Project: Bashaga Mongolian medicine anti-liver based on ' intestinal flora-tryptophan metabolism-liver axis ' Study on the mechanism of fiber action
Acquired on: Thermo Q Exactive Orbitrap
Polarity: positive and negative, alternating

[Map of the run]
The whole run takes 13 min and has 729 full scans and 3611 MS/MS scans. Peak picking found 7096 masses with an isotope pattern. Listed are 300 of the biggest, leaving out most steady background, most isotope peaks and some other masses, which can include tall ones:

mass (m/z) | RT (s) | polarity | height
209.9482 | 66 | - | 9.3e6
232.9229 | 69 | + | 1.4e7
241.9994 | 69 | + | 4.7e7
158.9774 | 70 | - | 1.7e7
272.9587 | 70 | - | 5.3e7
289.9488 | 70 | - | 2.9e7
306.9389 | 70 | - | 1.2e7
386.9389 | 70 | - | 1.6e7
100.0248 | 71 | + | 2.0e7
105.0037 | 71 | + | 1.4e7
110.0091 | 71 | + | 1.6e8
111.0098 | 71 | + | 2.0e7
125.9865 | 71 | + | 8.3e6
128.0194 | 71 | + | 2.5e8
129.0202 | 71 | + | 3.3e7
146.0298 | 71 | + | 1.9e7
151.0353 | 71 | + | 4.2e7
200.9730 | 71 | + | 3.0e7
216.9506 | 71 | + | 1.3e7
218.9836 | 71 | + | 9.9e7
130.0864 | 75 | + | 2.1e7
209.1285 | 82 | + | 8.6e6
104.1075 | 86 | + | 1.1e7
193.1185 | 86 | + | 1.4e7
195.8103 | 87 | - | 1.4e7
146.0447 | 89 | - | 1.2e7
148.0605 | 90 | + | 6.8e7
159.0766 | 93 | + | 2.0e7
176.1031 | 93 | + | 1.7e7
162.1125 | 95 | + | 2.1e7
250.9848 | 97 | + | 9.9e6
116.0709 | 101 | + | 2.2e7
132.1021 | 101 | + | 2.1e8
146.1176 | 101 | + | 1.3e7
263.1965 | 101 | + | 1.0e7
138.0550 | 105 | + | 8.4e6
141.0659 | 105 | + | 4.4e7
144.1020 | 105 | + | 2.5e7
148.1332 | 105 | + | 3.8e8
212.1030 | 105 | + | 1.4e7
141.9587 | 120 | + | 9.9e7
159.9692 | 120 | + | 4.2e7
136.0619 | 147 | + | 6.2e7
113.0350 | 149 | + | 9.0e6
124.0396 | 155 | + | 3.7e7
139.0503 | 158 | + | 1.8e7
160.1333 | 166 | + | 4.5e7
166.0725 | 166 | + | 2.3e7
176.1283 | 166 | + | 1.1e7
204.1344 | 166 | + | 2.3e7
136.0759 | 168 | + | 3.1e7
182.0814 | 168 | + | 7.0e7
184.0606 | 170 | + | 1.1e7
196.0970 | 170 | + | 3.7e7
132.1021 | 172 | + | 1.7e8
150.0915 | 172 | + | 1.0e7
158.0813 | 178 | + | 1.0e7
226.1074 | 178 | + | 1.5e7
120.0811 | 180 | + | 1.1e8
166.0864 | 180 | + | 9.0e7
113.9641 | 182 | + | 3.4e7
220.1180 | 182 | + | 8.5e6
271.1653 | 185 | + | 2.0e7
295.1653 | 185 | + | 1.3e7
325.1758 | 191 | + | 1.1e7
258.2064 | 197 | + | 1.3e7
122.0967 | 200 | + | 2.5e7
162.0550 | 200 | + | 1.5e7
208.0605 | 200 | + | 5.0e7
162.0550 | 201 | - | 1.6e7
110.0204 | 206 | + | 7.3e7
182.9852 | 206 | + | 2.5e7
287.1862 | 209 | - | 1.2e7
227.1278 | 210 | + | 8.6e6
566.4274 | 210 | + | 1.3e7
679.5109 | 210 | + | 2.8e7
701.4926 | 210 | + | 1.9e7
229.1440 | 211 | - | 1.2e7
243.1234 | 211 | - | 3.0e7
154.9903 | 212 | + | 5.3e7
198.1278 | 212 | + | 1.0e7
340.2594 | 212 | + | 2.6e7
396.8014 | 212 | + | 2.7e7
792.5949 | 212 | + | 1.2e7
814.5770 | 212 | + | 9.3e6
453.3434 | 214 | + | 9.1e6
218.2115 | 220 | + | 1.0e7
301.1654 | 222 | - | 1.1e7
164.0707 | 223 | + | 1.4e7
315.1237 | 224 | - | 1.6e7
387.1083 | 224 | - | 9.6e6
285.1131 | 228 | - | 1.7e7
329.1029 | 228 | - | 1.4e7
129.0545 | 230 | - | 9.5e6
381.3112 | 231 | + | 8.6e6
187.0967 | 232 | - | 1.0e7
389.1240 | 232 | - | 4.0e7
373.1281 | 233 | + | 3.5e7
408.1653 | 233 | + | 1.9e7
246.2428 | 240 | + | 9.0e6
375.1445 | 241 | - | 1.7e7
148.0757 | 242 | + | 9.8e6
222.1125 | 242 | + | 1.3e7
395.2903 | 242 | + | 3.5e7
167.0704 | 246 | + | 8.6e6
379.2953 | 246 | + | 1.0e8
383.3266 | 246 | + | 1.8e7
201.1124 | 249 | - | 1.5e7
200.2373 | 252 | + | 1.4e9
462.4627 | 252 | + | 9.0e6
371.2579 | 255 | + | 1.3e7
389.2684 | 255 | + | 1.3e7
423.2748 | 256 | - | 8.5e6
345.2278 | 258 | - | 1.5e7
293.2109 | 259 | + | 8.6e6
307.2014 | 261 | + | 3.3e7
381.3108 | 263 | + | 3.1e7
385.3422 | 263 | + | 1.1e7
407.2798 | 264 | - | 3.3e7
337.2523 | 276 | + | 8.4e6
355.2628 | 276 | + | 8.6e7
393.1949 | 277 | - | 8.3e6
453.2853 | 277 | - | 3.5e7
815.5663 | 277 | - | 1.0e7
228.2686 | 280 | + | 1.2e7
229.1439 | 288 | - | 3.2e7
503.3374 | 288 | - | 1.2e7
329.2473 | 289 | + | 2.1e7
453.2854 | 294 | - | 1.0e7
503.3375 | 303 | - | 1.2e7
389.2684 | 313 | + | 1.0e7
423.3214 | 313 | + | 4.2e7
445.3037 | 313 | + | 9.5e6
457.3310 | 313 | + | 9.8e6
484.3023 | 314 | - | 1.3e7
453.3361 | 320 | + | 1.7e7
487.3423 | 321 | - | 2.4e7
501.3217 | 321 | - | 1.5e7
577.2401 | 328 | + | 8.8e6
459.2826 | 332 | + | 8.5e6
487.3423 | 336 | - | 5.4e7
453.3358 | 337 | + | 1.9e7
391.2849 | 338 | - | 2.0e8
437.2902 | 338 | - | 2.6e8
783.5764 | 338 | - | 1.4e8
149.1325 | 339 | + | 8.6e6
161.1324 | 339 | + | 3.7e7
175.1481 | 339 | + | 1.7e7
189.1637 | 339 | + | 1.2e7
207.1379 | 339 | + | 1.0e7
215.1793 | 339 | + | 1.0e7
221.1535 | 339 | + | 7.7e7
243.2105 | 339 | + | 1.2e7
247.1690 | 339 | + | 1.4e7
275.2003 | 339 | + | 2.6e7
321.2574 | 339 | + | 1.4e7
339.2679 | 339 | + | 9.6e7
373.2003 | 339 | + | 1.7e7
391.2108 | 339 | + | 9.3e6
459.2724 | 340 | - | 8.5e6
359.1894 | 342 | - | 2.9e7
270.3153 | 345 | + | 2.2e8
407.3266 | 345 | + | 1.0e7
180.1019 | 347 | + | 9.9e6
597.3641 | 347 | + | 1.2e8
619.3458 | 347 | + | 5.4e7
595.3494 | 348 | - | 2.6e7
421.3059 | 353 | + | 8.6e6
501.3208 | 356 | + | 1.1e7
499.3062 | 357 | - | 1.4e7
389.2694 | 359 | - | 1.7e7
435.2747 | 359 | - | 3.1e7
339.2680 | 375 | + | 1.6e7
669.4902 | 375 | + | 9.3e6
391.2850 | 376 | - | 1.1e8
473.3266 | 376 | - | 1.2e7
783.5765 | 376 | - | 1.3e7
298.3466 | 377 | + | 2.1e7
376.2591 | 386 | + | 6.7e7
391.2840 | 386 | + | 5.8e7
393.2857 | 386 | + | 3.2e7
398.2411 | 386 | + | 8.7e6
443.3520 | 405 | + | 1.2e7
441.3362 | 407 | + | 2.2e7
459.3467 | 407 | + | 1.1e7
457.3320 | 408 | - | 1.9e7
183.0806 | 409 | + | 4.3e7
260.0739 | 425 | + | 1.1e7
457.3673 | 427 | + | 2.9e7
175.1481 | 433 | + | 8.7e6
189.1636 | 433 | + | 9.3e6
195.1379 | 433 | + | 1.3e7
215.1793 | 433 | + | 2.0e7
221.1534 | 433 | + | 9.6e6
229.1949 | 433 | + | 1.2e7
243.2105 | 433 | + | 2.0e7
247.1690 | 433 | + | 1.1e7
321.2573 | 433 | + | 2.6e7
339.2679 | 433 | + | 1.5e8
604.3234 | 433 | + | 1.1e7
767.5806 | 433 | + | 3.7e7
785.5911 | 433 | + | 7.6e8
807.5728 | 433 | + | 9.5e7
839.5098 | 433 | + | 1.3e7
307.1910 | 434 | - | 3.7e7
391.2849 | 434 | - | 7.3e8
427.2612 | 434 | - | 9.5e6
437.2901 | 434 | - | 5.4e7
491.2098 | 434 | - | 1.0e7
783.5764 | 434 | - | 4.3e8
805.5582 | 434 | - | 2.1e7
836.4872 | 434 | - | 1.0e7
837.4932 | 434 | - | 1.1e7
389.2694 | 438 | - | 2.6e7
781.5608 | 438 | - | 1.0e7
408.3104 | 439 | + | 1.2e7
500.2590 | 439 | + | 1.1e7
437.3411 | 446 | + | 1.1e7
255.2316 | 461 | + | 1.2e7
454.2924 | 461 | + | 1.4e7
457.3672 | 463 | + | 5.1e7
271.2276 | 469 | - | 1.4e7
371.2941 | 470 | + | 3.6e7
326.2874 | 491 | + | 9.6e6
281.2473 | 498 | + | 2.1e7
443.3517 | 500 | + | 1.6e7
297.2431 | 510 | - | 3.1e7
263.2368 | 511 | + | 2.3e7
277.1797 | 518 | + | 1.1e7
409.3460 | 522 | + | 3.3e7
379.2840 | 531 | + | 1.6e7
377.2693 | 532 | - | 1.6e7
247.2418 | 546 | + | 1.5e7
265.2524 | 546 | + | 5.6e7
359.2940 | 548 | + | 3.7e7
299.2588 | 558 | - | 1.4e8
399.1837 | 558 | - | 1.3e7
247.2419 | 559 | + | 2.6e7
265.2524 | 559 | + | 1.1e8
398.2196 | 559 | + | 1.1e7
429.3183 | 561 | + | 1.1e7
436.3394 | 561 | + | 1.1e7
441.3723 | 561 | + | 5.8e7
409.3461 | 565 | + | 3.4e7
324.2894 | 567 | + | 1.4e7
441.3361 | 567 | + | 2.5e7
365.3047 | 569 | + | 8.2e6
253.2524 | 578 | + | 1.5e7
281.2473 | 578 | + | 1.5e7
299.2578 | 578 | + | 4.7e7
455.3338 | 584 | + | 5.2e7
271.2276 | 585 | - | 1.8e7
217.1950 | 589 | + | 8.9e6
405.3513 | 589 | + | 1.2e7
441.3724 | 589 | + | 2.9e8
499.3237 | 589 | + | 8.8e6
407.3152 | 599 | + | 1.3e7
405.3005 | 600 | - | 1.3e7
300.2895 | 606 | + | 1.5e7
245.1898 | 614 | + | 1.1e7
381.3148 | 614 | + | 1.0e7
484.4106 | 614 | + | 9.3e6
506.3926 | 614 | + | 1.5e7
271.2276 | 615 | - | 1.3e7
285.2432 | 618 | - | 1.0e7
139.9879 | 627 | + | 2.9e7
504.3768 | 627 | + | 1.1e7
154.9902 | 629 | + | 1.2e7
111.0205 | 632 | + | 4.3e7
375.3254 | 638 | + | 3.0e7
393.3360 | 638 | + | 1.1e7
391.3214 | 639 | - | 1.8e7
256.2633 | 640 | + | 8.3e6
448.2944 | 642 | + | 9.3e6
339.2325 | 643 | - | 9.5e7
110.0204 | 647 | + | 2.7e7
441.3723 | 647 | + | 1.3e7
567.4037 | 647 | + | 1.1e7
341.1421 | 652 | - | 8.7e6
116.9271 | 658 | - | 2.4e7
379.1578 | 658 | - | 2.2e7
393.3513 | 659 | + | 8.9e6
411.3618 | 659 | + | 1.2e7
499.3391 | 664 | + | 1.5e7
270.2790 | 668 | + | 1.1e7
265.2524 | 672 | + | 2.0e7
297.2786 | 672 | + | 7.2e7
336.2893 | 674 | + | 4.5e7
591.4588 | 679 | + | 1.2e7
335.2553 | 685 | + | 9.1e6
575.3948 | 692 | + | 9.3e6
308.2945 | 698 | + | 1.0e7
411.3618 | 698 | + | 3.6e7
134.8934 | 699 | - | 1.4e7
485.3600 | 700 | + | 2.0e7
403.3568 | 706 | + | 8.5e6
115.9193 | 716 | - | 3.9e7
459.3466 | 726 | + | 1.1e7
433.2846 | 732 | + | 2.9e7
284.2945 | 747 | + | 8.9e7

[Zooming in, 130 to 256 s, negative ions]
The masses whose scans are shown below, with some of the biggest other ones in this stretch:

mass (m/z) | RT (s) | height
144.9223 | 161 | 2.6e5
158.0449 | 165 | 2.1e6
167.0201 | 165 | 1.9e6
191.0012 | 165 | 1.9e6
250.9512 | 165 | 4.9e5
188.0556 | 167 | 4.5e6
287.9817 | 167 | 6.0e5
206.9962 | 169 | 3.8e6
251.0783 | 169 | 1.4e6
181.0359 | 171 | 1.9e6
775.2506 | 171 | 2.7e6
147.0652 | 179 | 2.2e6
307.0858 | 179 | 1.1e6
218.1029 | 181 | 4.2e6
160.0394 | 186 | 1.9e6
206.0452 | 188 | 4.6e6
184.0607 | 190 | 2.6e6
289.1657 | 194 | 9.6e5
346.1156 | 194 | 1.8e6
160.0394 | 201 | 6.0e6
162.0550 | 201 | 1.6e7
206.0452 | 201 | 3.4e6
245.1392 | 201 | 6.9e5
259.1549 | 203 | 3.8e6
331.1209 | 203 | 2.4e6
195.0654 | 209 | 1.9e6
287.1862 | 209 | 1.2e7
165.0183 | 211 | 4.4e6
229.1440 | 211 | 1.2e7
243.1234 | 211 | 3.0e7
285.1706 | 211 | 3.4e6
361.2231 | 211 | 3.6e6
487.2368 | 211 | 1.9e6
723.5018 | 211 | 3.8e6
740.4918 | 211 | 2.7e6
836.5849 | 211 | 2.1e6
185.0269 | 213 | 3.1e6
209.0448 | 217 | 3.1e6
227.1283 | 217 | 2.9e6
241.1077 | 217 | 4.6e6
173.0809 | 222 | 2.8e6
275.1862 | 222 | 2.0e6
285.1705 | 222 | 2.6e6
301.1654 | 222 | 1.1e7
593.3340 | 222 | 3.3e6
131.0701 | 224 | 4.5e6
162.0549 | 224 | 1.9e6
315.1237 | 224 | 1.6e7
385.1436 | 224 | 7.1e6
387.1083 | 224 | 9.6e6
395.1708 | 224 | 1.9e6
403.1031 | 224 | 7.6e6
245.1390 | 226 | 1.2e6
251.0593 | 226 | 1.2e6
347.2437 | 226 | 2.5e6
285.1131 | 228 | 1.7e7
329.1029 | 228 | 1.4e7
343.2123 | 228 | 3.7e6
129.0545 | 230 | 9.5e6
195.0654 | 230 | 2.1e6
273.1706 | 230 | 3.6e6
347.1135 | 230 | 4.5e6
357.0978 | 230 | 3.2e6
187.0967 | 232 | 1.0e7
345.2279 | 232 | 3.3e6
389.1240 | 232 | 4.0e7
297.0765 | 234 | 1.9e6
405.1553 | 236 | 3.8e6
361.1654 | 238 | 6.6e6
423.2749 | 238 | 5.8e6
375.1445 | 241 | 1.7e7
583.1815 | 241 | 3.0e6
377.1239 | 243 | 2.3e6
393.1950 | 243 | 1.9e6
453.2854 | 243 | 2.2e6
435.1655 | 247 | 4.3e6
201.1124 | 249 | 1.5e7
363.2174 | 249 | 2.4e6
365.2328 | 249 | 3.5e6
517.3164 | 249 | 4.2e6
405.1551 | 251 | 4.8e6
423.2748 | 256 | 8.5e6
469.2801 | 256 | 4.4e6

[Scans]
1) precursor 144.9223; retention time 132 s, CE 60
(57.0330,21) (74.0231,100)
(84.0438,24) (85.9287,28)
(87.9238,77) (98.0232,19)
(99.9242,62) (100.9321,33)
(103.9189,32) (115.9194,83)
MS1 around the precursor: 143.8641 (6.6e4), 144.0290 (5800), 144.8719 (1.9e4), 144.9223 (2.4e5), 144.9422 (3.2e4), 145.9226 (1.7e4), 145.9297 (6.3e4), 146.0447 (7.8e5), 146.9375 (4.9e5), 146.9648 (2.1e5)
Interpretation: Reads as inorganic or metal-containing ion.

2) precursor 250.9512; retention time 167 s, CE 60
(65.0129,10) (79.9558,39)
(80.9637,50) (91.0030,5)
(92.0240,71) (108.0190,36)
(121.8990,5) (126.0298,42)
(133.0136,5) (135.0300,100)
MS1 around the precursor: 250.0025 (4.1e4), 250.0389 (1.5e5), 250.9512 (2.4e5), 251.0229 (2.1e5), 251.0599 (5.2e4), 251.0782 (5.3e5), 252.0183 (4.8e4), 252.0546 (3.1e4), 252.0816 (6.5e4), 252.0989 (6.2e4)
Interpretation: Reads as inorganic or metal-containing ion. A better scan would help confirm this. The spectrum may be mixed.

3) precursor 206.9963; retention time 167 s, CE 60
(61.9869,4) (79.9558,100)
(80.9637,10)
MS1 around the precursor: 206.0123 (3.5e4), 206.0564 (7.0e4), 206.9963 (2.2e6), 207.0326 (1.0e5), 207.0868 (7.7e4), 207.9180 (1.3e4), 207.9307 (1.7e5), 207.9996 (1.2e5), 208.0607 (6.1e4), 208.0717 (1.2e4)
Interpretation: Tentative composition C6H7O6S-. Some main peaks are unassigned, so the spectrum may be mixed.

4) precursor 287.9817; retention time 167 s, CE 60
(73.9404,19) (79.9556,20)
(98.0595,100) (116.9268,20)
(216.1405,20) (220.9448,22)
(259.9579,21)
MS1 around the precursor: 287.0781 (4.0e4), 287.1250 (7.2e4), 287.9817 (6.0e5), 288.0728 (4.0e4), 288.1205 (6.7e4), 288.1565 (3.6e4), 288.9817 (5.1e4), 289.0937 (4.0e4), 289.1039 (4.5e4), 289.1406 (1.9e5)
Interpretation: Reads as inorganic or metal-containing ion.

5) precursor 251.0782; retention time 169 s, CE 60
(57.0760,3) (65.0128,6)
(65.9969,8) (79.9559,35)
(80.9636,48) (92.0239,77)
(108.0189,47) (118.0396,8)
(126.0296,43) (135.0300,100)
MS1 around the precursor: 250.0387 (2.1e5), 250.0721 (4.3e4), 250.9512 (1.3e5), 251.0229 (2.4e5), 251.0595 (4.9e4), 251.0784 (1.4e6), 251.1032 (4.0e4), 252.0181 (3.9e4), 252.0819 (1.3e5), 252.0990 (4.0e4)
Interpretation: Likely formula C10H12N4O4 ([M-H]-, ion C10H11N4O4-). This spectrum alone may not be enough to confirm it.
Candidates for C10H12N4O4 [M-H]-, with the chance of each:
- Deoxyinosine, O=c1[nH]cnc2c1ncn2C1CC(O)C(CO)O1 47%
- not listed 53%

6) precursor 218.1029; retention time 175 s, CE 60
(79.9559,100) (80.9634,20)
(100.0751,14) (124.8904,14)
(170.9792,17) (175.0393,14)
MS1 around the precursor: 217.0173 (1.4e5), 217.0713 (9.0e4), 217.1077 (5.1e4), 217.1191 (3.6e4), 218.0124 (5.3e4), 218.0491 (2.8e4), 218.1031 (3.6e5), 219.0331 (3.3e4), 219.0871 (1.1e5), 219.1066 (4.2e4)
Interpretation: Tentative composition C9H16NO5-. A better scan would help confirm this. Some main peaks are unassigned, so the spectrum may be mixed.

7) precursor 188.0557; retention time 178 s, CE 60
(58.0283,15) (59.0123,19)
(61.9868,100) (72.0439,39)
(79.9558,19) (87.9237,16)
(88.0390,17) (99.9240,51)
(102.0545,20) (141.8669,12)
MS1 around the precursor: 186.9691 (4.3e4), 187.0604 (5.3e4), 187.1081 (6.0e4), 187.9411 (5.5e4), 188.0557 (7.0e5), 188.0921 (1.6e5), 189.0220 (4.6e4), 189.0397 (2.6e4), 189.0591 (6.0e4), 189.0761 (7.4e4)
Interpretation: Tentative composition C7H10NO5-. A better scan would help confirm this. Some main peaks are unassigned, so the spectrum may be mixed.

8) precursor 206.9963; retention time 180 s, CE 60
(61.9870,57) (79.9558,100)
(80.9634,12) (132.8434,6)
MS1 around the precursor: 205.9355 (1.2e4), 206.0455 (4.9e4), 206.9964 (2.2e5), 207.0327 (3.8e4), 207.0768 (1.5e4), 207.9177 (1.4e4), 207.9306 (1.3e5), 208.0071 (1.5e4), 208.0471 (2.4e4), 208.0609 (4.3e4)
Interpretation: Tentative composition C6H7O6S-. Some main peaks are unassigned, so the spectrum may be mixed.

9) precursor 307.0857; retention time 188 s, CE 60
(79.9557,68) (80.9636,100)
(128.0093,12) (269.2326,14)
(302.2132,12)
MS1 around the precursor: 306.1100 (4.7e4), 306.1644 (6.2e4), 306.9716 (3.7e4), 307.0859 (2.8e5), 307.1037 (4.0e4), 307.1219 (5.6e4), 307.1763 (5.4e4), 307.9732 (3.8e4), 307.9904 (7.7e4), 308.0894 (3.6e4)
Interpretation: Ion formula C12H19O7S-; adduct and structure open. A better scan would help confirm this. Some main peaks are unassigned, so the spectrum may be mixed. The spectrum may be mixed.

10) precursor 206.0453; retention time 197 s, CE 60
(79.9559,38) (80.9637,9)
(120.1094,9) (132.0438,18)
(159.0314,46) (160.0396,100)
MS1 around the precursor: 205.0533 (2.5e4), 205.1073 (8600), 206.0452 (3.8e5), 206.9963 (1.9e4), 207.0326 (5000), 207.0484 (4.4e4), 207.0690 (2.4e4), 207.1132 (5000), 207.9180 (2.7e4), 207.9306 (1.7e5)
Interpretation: Tentative composition C10H8NO4-. A better scan would help confirm this.

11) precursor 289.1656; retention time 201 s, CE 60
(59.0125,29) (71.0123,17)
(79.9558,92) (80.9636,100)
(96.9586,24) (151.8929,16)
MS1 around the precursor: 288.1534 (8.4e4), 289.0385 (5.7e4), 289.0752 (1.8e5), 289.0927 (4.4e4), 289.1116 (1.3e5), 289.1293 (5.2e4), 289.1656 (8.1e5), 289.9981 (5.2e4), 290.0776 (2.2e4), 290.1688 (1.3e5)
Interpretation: Tentative composition C14H25O6-. A better scan would help confirm this. Some main peaks are unassigned, so the spectrum may be mixed.

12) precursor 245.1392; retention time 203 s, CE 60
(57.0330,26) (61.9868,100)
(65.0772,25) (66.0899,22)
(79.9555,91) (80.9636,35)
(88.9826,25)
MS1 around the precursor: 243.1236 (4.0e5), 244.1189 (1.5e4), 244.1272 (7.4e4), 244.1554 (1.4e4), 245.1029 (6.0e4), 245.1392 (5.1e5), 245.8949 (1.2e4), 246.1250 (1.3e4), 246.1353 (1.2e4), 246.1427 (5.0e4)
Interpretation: Tentative composition C12H21O5-. A better scan would help confirm this. Some main peaks are unassigned, so the spectrum may be mixed.

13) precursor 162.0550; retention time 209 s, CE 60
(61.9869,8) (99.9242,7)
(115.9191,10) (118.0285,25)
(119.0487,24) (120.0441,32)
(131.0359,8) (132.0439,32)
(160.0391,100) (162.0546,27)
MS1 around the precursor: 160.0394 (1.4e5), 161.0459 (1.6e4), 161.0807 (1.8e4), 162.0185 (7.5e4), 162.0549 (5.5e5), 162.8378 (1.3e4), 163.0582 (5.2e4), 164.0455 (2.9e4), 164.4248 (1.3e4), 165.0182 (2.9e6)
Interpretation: Mass differences fit CH2O to 132.0439, C2H2O to 120.0441, HNCO to 119.0487. Small ions: 131.0359 C5H7O4-.

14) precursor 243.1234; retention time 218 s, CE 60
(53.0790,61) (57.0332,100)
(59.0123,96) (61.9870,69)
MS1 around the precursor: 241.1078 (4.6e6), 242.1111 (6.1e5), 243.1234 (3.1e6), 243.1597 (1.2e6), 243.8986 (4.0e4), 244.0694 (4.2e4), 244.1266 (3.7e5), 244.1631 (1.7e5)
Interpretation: Tentative composition C12H19O5-. Some main peaks are unassigned, so the spectrum may be mixed.

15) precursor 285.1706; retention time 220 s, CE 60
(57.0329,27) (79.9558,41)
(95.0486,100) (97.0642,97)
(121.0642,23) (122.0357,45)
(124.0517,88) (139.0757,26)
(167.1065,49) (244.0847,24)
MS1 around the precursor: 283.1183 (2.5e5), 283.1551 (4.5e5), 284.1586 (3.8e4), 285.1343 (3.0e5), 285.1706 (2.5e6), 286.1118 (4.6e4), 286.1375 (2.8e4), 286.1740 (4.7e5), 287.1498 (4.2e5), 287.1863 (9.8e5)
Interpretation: Tentative composition C15H25O5-. A better scan would help confirm this. Some main peaks are unassigned, so the spectrum may be mixed.

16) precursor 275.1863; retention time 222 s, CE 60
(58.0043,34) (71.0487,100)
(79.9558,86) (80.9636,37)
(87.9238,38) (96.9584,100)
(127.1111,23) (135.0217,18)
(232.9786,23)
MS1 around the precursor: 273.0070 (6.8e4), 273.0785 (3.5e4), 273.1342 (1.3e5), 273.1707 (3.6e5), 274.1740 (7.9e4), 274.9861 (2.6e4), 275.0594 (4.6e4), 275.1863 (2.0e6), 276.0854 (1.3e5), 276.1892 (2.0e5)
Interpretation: Ion formula C14H27O5-; adduct and structure open. A better scan would help confirm this. Some main peaks are unassigned, so the spectrum may be mixed.

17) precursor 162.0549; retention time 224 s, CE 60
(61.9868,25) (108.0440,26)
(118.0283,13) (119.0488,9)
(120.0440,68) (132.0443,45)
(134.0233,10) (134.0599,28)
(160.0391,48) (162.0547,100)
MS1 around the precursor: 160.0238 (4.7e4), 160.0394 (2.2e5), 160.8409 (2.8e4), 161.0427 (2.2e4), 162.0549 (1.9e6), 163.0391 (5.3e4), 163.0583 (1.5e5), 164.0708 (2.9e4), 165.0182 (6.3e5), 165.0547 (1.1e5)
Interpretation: Mass differences fit CO to 134.0599, C2H4 to 134.0233, CH2O to 132.0443, C2H2O to 120.0440.

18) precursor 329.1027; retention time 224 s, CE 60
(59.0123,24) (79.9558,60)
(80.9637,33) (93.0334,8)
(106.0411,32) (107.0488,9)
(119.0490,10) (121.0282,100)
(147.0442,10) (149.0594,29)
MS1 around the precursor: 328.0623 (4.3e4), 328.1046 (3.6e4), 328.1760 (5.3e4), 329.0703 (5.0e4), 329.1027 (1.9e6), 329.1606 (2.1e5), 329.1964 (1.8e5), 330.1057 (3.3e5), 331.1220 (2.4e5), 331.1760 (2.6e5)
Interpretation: Likely formula C18H18O6 ([M-H]-, ion C18H17O6-).

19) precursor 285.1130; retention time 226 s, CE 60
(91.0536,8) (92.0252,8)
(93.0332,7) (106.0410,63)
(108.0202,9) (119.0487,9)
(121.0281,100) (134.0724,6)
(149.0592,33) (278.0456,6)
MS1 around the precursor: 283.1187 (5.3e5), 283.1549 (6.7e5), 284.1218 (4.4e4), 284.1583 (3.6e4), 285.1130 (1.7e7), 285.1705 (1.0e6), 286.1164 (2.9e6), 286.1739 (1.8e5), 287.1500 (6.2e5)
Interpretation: Tentative composition C17H17O4-.

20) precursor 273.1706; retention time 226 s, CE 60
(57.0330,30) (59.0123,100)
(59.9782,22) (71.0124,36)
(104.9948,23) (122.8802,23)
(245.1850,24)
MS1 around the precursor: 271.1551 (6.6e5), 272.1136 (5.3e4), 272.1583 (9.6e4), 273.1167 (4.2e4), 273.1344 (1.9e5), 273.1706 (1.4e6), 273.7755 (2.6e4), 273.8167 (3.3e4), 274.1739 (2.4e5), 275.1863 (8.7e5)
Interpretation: Tentative composition C14H25O5-. Some main peaks are unassigned, so the spectrum may be mixed.

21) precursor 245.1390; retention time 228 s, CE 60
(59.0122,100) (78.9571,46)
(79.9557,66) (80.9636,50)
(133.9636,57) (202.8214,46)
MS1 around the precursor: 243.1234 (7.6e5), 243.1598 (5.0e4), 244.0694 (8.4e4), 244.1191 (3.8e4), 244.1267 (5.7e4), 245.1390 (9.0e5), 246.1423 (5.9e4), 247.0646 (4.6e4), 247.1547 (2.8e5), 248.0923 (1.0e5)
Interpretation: Tentative composition C12H21O5-. A better scan would help confirm this. Some main peaks are unassigned, so the spectrum may be mixed.

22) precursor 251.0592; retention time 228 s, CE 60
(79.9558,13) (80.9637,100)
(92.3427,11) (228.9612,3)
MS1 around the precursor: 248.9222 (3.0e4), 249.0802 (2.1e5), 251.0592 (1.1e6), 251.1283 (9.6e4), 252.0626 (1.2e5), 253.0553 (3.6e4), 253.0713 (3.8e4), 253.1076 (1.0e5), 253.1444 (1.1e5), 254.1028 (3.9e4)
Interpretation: Ion formula C9H15O6S-; adduct and structure open. A better scan would help confirm this. Some main peaks are unassigned, so the spectrum may be mixed.

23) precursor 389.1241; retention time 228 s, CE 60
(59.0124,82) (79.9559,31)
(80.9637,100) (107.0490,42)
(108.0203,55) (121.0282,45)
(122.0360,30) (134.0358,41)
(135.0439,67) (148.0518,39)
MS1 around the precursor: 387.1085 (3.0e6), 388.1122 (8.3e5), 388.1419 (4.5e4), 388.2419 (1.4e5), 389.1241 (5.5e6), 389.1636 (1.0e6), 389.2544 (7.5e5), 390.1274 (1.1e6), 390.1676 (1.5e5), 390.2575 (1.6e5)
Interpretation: Tentative composition C20H21O8-. This ion alone may not settle the call.

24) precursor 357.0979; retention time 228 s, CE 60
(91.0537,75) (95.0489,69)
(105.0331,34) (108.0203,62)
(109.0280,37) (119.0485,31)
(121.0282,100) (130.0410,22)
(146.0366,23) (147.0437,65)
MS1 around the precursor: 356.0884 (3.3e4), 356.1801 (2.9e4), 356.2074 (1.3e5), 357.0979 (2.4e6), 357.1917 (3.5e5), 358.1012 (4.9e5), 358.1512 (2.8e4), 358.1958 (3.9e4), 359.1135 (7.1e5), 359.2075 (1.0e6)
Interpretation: Tentative composition C19H17O7-.

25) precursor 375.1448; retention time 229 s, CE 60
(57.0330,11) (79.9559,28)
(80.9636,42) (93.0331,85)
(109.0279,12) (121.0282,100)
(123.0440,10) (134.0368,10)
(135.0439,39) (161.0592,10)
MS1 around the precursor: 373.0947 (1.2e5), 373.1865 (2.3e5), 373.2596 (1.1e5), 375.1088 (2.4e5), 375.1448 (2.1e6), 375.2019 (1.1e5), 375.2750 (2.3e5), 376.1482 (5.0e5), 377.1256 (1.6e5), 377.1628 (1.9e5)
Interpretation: Tentative composition C20H23O7-. A better scan would help confirm this. Some main peaks are unassigned, so the spectrum may be mixed.

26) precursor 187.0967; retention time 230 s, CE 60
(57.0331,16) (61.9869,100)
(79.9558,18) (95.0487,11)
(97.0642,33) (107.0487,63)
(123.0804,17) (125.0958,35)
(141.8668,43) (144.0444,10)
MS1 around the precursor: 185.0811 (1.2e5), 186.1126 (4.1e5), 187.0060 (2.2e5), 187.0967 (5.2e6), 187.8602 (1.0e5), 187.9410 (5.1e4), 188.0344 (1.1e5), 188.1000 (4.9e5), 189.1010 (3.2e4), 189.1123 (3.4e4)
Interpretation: Tentative composition C9H15O4-. Some main peaks are unassigned, so the spectrum may be mixed.

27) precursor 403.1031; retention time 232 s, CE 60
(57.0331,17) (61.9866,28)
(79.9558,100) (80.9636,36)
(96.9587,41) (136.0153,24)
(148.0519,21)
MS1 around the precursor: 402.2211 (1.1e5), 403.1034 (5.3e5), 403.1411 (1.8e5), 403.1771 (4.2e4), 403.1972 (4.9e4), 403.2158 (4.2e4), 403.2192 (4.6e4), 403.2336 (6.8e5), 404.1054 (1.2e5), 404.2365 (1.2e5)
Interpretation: Tentative composition C20H19O9-. This ion alone may not settle the call. Some main peaks are unassigned, so the spectrum may be mixed. The spectrum may be mixed.

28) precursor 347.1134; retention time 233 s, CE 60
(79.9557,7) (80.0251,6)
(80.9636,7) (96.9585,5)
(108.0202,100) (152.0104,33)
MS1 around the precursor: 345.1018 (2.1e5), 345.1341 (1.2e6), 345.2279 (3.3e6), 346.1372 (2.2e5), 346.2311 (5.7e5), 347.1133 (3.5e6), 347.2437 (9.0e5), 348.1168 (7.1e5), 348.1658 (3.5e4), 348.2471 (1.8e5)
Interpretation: Tentative composition C18H19O7-.

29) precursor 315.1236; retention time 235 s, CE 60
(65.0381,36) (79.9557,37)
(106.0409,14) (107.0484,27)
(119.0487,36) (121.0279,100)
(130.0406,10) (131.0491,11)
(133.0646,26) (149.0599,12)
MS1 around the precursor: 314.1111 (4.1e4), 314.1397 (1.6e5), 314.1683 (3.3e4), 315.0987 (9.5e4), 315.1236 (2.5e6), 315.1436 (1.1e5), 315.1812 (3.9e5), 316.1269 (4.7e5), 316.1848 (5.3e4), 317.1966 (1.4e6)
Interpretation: Ion formula C18H19O5-; adduct and structure open. Some main peaks are unassigned, so the spectrum may be mixed.

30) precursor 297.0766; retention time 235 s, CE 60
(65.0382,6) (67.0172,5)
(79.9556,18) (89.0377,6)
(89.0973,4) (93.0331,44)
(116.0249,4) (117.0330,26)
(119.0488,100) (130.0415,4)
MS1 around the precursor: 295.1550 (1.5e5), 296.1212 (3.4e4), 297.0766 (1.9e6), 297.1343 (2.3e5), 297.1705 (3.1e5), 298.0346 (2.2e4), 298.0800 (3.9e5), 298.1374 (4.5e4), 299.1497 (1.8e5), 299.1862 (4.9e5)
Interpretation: Tentative composition C17H13O5-. This ion alone may not settle the call.

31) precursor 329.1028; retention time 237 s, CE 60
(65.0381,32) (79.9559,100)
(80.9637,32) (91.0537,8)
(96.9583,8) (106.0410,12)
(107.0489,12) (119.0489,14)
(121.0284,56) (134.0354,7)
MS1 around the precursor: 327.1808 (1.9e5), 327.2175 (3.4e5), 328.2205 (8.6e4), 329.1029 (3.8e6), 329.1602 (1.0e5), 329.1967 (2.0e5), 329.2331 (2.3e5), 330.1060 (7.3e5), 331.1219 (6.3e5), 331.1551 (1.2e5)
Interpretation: Tentative composition C18H17O6-. A better scan would help confirm this. Some main peaks are unassigned, so the spectrum may be mixed.

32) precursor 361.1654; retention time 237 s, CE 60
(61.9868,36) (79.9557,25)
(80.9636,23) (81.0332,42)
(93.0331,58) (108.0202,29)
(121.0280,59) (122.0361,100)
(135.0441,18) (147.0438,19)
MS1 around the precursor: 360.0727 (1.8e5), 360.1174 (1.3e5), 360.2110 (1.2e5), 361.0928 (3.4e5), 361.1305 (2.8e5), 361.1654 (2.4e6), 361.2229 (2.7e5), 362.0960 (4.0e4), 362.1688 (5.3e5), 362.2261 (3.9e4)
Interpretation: Ion formula C20H25O6-; adduct and structure open.

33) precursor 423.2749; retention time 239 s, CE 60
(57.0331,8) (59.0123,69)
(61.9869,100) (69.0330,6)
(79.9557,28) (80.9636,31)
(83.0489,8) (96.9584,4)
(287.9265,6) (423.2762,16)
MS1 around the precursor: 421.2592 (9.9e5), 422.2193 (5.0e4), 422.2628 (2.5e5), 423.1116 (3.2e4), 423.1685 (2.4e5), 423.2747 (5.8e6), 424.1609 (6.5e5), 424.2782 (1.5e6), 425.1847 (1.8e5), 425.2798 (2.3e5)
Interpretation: Tentative composition C24H39O6-. A better scan would help confirm this. Some main peaks are unassigned, so the spectrum may be mixed.

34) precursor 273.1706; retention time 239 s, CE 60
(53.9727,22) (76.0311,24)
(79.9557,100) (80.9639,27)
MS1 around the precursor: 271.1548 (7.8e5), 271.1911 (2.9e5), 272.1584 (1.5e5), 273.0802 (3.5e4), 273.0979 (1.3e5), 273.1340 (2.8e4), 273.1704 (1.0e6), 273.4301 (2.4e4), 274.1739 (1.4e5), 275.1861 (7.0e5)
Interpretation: Tentative composition C14H25O5-. A better scan would help confirm this. Some main peaks are unassigned, so the spectrum may be mixed.

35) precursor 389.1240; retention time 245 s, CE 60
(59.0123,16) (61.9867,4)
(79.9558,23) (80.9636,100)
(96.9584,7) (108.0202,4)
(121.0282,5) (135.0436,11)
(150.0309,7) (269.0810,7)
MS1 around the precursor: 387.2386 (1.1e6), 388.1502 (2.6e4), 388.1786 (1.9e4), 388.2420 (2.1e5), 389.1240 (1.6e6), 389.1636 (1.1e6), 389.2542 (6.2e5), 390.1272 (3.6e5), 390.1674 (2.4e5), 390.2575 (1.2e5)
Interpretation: Tentative composition C20H21O8-. This ion alone may not settle the call. Some main peaks are unassigned, so the spectrum may be mixed. The spectrum may be mixed.

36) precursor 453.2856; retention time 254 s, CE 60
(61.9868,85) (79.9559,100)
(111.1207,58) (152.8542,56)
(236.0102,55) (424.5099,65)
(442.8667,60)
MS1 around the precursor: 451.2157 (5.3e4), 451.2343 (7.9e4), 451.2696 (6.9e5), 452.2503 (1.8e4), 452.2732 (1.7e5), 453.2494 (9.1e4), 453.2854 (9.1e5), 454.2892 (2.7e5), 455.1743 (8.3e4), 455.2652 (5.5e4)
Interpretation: Tentative composition C25H41O7-. A better scan would help confirm this. Some main peaks are unassigned, so the spectrum may be mixed.

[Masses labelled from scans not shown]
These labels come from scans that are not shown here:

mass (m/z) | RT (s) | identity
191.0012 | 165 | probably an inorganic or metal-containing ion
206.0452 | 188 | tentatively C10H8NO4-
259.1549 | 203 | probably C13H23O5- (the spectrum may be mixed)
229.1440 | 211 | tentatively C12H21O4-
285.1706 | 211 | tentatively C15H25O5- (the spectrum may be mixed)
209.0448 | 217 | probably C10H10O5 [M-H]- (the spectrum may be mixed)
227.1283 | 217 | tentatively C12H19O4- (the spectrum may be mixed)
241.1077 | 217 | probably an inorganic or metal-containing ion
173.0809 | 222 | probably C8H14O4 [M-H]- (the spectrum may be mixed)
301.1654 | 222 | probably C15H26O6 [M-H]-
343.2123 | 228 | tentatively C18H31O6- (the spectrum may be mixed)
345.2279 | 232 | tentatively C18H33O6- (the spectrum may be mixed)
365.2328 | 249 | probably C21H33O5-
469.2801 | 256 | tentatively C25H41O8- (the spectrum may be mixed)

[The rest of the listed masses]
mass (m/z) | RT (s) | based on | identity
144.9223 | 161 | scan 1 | probably an inorganic or metal-containing ion
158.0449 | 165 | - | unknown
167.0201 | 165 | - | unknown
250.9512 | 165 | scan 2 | probably an inorganic or metal-containing ion
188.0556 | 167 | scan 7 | tentatively C7H10NO5- (the spectrum may be mixed)
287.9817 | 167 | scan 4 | probably an inorganic or metal-containing ion
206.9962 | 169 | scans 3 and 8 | tentatively C6H7O6S- (the spectrum may be mixed)
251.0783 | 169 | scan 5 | probably C10H12N4O4 [M-H]-
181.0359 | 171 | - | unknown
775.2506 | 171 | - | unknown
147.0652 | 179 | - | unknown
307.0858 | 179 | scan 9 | probably C12H19O7S- (the spectrum may be mixed)
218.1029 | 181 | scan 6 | tentatively C9H16NO5- (the spectrum may be mixed)
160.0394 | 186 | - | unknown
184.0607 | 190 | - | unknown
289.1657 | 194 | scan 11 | tentatively C14H25O6- (the spectrum may be mixed)
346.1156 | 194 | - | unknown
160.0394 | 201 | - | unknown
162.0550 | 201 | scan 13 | unknown
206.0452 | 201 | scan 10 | tentatively C10H8NO4-
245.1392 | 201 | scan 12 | tentatively C12H21O5- (the spectrum may be mixed)
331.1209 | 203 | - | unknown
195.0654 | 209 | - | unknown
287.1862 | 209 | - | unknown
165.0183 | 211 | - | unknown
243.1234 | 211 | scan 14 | tentatively C12H19O5- (the spectrum may be mixed)
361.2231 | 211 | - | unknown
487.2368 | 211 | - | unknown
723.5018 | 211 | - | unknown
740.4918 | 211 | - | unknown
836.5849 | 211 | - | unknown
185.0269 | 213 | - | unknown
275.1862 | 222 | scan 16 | probably C14H27O5- (the spectrum may be mixed)
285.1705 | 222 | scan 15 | tentatively C15H25O5- (the spectrum may be mixed)
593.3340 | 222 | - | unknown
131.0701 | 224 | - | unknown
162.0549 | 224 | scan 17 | unknown
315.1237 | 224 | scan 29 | probably C18H19O5- (the spectrum may be mixed)
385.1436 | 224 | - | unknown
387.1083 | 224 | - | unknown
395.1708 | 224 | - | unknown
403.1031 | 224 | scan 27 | tentatively C20H19O9- (the spectrum may be mixed)
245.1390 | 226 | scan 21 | tentatively C12H21O5- (the spectrum may be mixed)
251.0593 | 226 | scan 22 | probably C9H15O6S- (the spectrum may be mixed)
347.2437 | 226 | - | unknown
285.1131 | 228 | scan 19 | tentatively C17H17O4-
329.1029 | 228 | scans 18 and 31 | probably C18H18O6 [M-H]-
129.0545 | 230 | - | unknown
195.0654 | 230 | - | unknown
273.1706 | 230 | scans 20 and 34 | tentatively C14H25O5- (the spectrum may be mixed)
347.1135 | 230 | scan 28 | tentatively C18H19O7-
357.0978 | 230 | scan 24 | tentatively C19H17O7-
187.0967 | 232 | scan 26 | tentatively C9H15O4- (the spectrum may be mixed)
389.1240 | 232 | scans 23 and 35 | tentatively C20H21O8-
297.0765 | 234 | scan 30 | tentatively C17H13O5-
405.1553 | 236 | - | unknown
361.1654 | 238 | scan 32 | probably C20H25O6-
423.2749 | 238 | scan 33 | tentatively C24H39O6- (the spectrum may be mixed)
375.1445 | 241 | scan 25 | tentatively C20H23O7- (the spectrum may be mixed)
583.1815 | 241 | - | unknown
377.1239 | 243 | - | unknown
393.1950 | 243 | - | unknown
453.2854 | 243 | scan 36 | tentatively C25H41O7- (the spectrum may be mixed)
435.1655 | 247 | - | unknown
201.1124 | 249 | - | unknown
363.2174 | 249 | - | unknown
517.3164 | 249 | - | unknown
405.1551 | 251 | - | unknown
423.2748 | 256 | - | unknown